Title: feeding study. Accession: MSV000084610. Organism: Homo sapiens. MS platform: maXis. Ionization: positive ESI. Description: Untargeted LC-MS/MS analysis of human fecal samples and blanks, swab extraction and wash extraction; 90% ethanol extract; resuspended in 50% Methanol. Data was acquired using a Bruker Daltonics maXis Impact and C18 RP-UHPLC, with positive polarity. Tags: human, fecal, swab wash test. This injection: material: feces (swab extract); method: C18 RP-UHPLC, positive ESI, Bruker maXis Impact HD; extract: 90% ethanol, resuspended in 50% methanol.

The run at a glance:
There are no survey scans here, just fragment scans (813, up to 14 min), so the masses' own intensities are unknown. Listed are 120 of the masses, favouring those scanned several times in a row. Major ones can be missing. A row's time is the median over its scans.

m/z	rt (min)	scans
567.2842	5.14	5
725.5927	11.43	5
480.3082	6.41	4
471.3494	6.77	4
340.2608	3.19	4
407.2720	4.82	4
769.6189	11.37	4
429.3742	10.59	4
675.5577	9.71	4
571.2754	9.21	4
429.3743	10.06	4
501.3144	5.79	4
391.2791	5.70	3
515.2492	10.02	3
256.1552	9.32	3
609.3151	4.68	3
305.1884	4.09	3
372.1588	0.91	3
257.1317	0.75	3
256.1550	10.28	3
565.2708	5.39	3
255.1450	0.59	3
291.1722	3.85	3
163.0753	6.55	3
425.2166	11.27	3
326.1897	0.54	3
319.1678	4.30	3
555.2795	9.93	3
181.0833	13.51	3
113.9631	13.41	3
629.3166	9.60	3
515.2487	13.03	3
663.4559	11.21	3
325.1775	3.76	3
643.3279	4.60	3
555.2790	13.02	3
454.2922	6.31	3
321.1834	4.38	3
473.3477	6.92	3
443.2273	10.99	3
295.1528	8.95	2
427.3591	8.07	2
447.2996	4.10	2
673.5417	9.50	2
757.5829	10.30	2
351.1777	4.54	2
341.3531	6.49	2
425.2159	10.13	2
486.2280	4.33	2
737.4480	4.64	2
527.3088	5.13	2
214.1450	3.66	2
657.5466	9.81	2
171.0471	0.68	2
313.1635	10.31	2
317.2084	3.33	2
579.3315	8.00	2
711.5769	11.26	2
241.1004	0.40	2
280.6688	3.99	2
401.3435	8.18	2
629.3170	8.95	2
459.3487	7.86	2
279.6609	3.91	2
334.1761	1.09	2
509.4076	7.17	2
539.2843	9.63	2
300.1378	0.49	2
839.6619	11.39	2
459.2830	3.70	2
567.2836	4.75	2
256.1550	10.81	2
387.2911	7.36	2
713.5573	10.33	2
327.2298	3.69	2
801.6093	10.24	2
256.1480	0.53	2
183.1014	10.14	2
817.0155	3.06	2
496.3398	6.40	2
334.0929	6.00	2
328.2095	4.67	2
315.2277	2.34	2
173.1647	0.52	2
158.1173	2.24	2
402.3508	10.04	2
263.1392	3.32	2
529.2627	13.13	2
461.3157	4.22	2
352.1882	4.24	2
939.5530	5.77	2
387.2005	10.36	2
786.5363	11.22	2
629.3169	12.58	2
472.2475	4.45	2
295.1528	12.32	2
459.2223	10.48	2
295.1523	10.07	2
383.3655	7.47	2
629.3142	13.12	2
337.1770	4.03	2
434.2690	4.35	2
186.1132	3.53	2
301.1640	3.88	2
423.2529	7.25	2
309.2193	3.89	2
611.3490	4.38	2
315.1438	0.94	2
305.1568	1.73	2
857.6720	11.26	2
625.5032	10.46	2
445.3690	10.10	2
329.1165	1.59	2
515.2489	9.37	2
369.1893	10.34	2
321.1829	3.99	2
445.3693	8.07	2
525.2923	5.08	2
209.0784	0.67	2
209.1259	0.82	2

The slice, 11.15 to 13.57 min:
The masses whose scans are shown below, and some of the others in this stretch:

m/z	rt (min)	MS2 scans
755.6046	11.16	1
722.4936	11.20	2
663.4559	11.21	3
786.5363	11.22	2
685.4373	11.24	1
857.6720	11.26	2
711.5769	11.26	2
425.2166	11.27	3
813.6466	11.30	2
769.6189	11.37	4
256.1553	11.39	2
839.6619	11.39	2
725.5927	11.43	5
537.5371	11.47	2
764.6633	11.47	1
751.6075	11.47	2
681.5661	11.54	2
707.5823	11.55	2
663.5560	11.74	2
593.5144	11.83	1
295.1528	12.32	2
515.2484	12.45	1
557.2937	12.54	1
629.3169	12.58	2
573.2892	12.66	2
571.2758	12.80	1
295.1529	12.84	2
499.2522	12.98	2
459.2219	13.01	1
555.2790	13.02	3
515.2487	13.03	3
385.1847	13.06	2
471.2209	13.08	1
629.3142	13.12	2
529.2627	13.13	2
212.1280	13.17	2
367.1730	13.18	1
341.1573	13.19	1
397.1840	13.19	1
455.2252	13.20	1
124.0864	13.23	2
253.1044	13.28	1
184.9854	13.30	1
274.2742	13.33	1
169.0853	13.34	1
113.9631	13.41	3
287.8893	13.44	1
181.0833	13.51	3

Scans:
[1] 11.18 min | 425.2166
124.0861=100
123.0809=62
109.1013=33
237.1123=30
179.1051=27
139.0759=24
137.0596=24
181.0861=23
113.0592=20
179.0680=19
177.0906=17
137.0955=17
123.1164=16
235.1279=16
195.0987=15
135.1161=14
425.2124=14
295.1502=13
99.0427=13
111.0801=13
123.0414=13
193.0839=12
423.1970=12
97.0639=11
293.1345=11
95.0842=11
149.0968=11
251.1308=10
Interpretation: Tentative composition C20H34NaO8+. This spectrum alone may not be enough to confirm it. (p = 0.60).
Peaks:
  425.2124: C20H34NaO8+ precursor
  295.1502: C14H24NaO5+ (loss of C6H10O3)
  293.1345: C14H22NaO5+ (loss of C6H12O3)
  235.1279: C12H20NaO3+ (loss of C8H14O5)
  195.0987: C9H16NaO3+
  181.0861: C10H13O3+
  179.0680: C8H12NaO3+
  149.0968: C10H13O+
  139.0759: C8H11O2+
  137.0596: C8H9O2+
  123.1164: C9H15+
  113.0592: C6H9O2+
  111.0801: C7H11O+
  109.1013: C8H13+

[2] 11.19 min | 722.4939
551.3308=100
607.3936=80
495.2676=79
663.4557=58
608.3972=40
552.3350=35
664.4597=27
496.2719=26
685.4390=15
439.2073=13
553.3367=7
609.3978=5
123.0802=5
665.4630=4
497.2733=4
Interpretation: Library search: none. Ranked ion formulas (unconfirmed): C37H73NO10P+ 0.10.

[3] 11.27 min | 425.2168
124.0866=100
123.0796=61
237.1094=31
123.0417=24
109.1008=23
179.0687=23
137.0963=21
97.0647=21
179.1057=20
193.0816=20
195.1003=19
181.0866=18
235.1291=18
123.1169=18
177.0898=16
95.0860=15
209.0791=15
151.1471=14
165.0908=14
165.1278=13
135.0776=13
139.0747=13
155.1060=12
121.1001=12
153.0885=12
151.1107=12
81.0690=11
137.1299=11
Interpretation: Tentative composition C20H34NaO8+. This spectrum alone may not be enough to confirm it. (p = 0.58).
Peaks:
  235.1291: C12H20NaO3+ (loss of C8H14O5)
  193.0816: C9H14NaO3+
  181.0866: C10H13O3+
  165.1278: C11H17O+
  165.0908: C10H13O2+
  153.0885: C7H14NaO2+
  137.0963: C9H13O+
  135.0776: C7H12NaO+
  123.1169: C9H15+
  109.1008: C8H13+
  97.0647: C6H9O+
  95.0860: C7H11+

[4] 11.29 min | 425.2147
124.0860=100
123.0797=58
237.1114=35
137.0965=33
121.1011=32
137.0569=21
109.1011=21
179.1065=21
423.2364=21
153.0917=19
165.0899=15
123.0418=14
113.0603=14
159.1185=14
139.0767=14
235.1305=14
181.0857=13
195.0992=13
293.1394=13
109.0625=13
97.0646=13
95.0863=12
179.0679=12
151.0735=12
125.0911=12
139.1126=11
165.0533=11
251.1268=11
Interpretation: Tentative composition C20H34NaO8+. This spectrum alone may not be enough to confirm it. (p = 0.64).
Peaks:
  195.0992: C9H16NaO3+
  181.0857: C10H13O3+
  179.1065: C11H15O2+
  179.0679: C8H12NaO3+
  159.1185: C12H15+
  153.0917: C9H13O2+
  139.1126: C9H15O+
  139.0767: C8H11O2+
  137.0965: C9H13O+
  137.0569: C6H10NaO2+
  113.0603: C6H9O2+
  109.1011: C8H13+
  109.0625: C5H10NaO+
  97.0646: C6H9O+
  95.0863: C7H11+

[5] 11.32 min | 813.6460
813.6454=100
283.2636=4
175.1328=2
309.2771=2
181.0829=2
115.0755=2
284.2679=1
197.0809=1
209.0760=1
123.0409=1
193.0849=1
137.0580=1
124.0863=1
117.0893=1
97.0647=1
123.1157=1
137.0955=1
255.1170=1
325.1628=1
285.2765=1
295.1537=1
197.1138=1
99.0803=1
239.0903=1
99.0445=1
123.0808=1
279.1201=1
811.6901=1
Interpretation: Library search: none. No confident formula.

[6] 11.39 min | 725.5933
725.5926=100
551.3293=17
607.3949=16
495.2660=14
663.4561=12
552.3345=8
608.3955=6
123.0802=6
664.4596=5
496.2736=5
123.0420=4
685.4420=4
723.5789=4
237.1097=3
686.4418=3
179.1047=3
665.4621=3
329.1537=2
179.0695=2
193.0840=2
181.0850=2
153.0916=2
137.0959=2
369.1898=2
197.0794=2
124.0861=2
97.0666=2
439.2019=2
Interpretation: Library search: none. No confident formula. By mass alone: 97.0666 C6H9O+.

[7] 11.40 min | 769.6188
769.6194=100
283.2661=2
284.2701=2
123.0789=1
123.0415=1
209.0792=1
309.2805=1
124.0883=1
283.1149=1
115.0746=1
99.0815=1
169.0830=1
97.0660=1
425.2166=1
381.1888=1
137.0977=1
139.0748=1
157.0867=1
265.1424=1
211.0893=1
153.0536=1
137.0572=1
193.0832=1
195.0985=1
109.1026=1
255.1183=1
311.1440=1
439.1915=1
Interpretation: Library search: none. No confident formula. By mass alone: 137.0977 C9H13O+, 109.1026 C8H13+.

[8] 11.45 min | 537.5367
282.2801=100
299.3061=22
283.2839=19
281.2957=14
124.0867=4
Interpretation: [M+H]+ of C34H68N2O2; a weak lead is N-[2-(hexadecanoylamino)ethyl]hexadecanamide, CCCCCCCCCCCCCCCC(=O)NCCNC(=O)CCCCCCCCCCCCCCC or something close to it. (p = 0.67). Class: Fatty Acyls.
Peaks:
  299.3061: C18H39N2O+
  282.2801: C18H36NO+
  281.2957: C18H37N2+

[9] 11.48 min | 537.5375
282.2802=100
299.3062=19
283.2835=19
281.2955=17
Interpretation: [M+H]+ of C34H68N2O2; a weak lead is N-[2-(hexadecanoylamino)ethyl]hexadecanamide, CCCCCCCCCCCCCCCC(=O)NCCNC(=O)CCCCCCCCCCCCCCC or something close to it. (p = 0.68). Class: Fatty Acyls.
Peaks:
  299.3062: C18H39N2O+
  282.2802: C18H36NO+
  281.2955: C18H37N2+

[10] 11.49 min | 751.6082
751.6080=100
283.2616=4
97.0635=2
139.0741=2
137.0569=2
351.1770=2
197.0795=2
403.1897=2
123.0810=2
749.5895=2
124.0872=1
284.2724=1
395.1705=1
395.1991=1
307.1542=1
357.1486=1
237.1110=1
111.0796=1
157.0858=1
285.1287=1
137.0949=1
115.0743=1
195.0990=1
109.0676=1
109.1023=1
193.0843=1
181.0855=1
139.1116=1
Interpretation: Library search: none. Ranked ion formulas (unconfirmed): C45H83O8+ 0.42. By mass alone: 109.1023 C8H13+.

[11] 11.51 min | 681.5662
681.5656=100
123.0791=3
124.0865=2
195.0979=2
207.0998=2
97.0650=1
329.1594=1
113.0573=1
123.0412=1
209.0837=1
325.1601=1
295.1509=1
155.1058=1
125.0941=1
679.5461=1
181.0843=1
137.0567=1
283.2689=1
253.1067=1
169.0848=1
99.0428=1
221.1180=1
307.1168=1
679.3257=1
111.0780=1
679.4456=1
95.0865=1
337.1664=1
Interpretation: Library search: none. No confident formula. By mass alone: 95.0865 C7H11+.

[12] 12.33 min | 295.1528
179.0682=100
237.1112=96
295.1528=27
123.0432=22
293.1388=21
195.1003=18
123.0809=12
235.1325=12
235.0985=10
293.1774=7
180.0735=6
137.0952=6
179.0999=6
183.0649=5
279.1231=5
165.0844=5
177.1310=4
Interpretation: Tentative composition C14H24NaO5+. (p = 0.80).
Possible structures for C14H24O5 [M+Na]+ (probability):
  1,2-bis[(4S)-2,2-dimethyl-1,3-dioxolan-4-yl]but-3-en-2-ol, C=CC(O)(CC1COC(C)(C)O1)C1COC(C)(C)O1: 16%
  something else: 84%
Peaks:
  295.1528: C14H24NaO5+ precursor
  279.1231: C13H20NaO5+ (loss of CH4)
  183.0649: C9H11O4+
  179.0682: C8H12NaO3+ (loss of C6H12O2)

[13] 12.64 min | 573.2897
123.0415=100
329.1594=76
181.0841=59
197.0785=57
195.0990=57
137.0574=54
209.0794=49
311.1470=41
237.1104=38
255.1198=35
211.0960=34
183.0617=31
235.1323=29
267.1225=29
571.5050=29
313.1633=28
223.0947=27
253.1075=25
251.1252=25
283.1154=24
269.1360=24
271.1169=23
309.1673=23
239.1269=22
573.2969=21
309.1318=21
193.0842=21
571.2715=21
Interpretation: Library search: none. Ranked ion formulas (unconfirmed): C26H46NaO12+ 0.09.

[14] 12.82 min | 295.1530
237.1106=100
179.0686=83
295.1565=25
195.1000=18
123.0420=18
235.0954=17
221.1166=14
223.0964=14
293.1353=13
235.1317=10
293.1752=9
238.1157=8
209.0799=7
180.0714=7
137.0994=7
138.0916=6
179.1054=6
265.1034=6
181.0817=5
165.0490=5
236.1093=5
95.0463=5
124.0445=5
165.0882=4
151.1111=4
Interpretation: Tentative composition C14H24NaO5+. (p = 0.80).
Possible structures for C14H24O5 [M+Na]+ (probability):
  1,2-bis[(4S)-2,2-dimethyl-1,3-dioxolan-4-yl]but-3-en-2-ol, C=CC(O)(CC1COC(C)(C)O1)C1COC(C)(C)O1: 16%
  something else: 84%
Peaks:
  265.1034: C12H18NaO5+ (loss of C2H6)
  235.0954: C11H16NaO4+ (loss of C3H8O)
  181.0817: C8H14NaO3+ (loss of C6H10O2)
  179.0686: C8H12NaO3+ (loss of C6H12O2)
  165.0882: C8H14NaO2+ (loss of C6H10O3)
  95.0463: C4H8NaO+

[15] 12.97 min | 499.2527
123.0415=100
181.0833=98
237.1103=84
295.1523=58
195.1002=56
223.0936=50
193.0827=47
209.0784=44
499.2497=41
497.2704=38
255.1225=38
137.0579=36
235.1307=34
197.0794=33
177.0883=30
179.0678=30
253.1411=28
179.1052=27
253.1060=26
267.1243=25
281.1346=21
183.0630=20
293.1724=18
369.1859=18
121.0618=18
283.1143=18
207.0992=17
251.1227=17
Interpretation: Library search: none. Ranked ion formulas (unconfirmed): C23H40NaO10+ 0.09.

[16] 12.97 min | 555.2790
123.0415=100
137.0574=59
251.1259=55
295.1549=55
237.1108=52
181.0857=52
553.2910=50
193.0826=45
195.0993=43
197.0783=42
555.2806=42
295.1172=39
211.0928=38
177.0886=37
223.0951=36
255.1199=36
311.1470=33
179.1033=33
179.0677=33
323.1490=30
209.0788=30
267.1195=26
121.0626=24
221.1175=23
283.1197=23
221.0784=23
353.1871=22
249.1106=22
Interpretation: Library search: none. Ranked ion formulas (unconfirmed): C26H44NaO11+ 0.09.

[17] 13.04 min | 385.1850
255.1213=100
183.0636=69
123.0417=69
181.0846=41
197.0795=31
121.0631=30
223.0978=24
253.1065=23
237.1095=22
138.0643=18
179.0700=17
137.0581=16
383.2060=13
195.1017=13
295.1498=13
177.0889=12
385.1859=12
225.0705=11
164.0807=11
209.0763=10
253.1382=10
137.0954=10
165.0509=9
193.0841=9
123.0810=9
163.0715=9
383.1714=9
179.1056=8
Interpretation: Tentative composition C17H30NaO8+. (p = 0.60).
Peaks:
  385.1859: C17H30NaO8+ precursor
  295.1498: C14H24NaO5+ (loss of C3H6O3)
  253.1382: C12H22NaO4+ (loss of C5H8O4)
  253.1065: C11H18NaO5+ (loss of C6H12O3)
  237.1095: C11H18NaO4+ (loss of C6H12O4)
  209.0763: C9H14NaO4+ (loss of C8H16O4)
  195.1017: C11H15O3+
  179.0700: C10H11O3+
  165.0509: C7H10NaO3+
  163.0715: C8H12NaO2+

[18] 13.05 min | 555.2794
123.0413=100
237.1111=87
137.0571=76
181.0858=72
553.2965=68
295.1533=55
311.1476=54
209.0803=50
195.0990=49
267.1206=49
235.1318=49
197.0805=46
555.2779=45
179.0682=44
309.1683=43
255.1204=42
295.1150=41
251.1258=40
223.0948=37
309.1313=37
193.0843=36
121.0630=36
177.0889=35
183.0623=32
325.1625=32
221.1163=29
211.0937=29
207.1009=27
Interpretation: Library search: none. Ranked ion formulas (unconfirmed): C26H44NaO11+ 0.09.

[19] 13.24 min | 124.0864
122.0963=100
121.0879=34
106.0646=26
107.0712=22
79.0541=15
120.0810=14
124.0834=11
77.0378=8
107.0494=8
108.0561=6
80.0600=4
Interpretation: Tentative composition C6H10N3+. This scan alone may not settle the call. Much of the strong signal is not assigned to this ion.

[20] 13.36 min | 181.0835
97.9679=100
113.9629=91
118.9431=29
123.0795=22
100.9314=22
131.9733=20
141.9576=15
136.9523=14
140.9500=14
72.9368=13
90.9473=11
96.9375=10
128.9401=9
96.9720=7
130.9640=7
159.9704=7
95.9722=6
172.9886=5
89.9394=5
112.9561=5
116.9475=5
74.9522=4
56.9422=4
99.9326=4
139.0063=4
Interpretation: Likely inorganic or metal-containing ion. (p = 0.80)

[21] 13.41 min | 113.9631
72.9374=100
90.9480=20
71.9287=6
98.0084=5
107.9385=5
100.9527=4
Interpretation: Probably not a sample metabolite as such: iron adduct ion, FeC2H4NO+. (p = 0.97)

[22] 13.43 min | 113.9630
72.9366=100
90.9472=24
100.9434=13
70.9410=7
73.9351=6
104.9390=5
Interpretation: Probably not a sample metabolite as such: iron adduct ion, FeC2H4NO+. (p = 0.97)

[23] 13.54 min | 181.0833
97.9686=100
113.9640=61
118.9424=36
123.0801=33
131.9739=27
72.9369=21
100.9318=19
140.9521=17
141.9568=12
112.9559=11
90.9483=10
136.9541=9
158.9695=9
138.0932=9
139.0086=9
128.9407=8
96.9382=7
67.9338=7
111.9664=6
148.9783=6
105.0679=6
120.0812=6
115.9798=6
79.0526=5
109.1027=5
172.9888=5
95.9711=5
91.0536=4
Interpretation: Likely inorganic or metal-containing ion. (p = 0.80)

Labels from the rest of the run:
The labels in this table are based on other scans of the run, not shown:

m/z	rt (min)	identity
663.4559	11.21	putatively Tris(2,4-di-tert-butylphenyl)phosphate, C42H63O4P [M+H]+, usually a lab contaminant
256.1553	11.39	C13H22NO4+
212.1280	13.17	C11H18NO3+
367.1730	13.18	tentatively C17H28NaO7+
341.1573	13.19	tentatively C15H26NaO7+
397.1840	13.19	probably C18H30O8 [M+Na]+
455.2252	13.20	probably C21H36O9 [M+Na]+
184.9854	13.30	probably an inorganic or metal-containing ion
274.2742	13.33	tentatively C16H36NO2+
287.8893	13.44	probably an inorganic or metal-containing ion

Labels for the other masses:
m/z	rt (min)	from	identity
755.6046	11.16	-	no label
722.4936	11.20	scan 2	no label
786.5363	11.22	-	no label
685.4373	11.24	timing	probably [M+Na]+ of the molecule that gives 663.4559 (putatively Tris(2,4-di-tert-butylphenyl)phosphate), usually a lab contaminant
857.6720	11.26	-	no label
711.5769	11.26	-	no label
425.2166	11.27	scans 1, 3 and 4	tentatively C20H34NaO8+
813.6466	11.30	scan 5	no label
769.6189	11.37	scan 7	no label
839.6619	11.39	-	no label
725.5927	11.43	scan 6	no label
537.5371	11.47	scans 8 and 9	tentatively N-[2-(hexadecanoylamino)ethyl]hexadecanamide or an isomer, C34H68N2O2 [M+H]+, usually a lab contaminant
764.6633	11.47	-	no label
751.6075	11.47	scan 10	no label
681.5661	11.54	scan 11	no label
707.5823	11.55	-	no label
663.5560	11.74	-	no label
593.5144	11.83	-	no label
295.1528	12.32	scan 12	tentatively C14H24NaO5+
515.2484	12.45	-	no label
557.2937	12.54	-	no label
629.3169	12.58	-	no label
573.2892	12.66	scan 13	no label
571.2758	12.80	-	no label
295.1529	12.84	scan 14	tentatively C14H24NaO5+
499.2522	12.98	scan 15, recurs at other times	no label (perhaps background, or a peak's tail)
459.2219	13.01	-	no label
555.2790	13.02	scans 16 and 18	no label
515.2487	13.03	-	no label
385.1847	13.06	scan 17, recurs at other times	tentatively C17H30NaO8+ (perhaps background, or a peak's tail)
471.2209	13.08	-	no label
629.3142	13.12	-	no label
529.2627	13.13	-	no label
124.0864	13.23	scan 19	tentatively C6H10N3+ (the spectrum may be mixed)
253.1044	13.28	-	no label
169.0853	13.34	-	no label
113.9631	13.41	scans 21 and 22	probably an iron adduct ion
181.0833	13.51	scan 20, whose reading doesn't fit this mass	no label

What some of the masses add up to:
- At 11.21 min, 2 masses probably come from one molecule, putatively Tris(2,4-di-tert-butylphenyl)phosphate (C42H63O4P), usually a lab contaminant: 663.4559 [M+H]+ and 685.4373 [M+Na]+.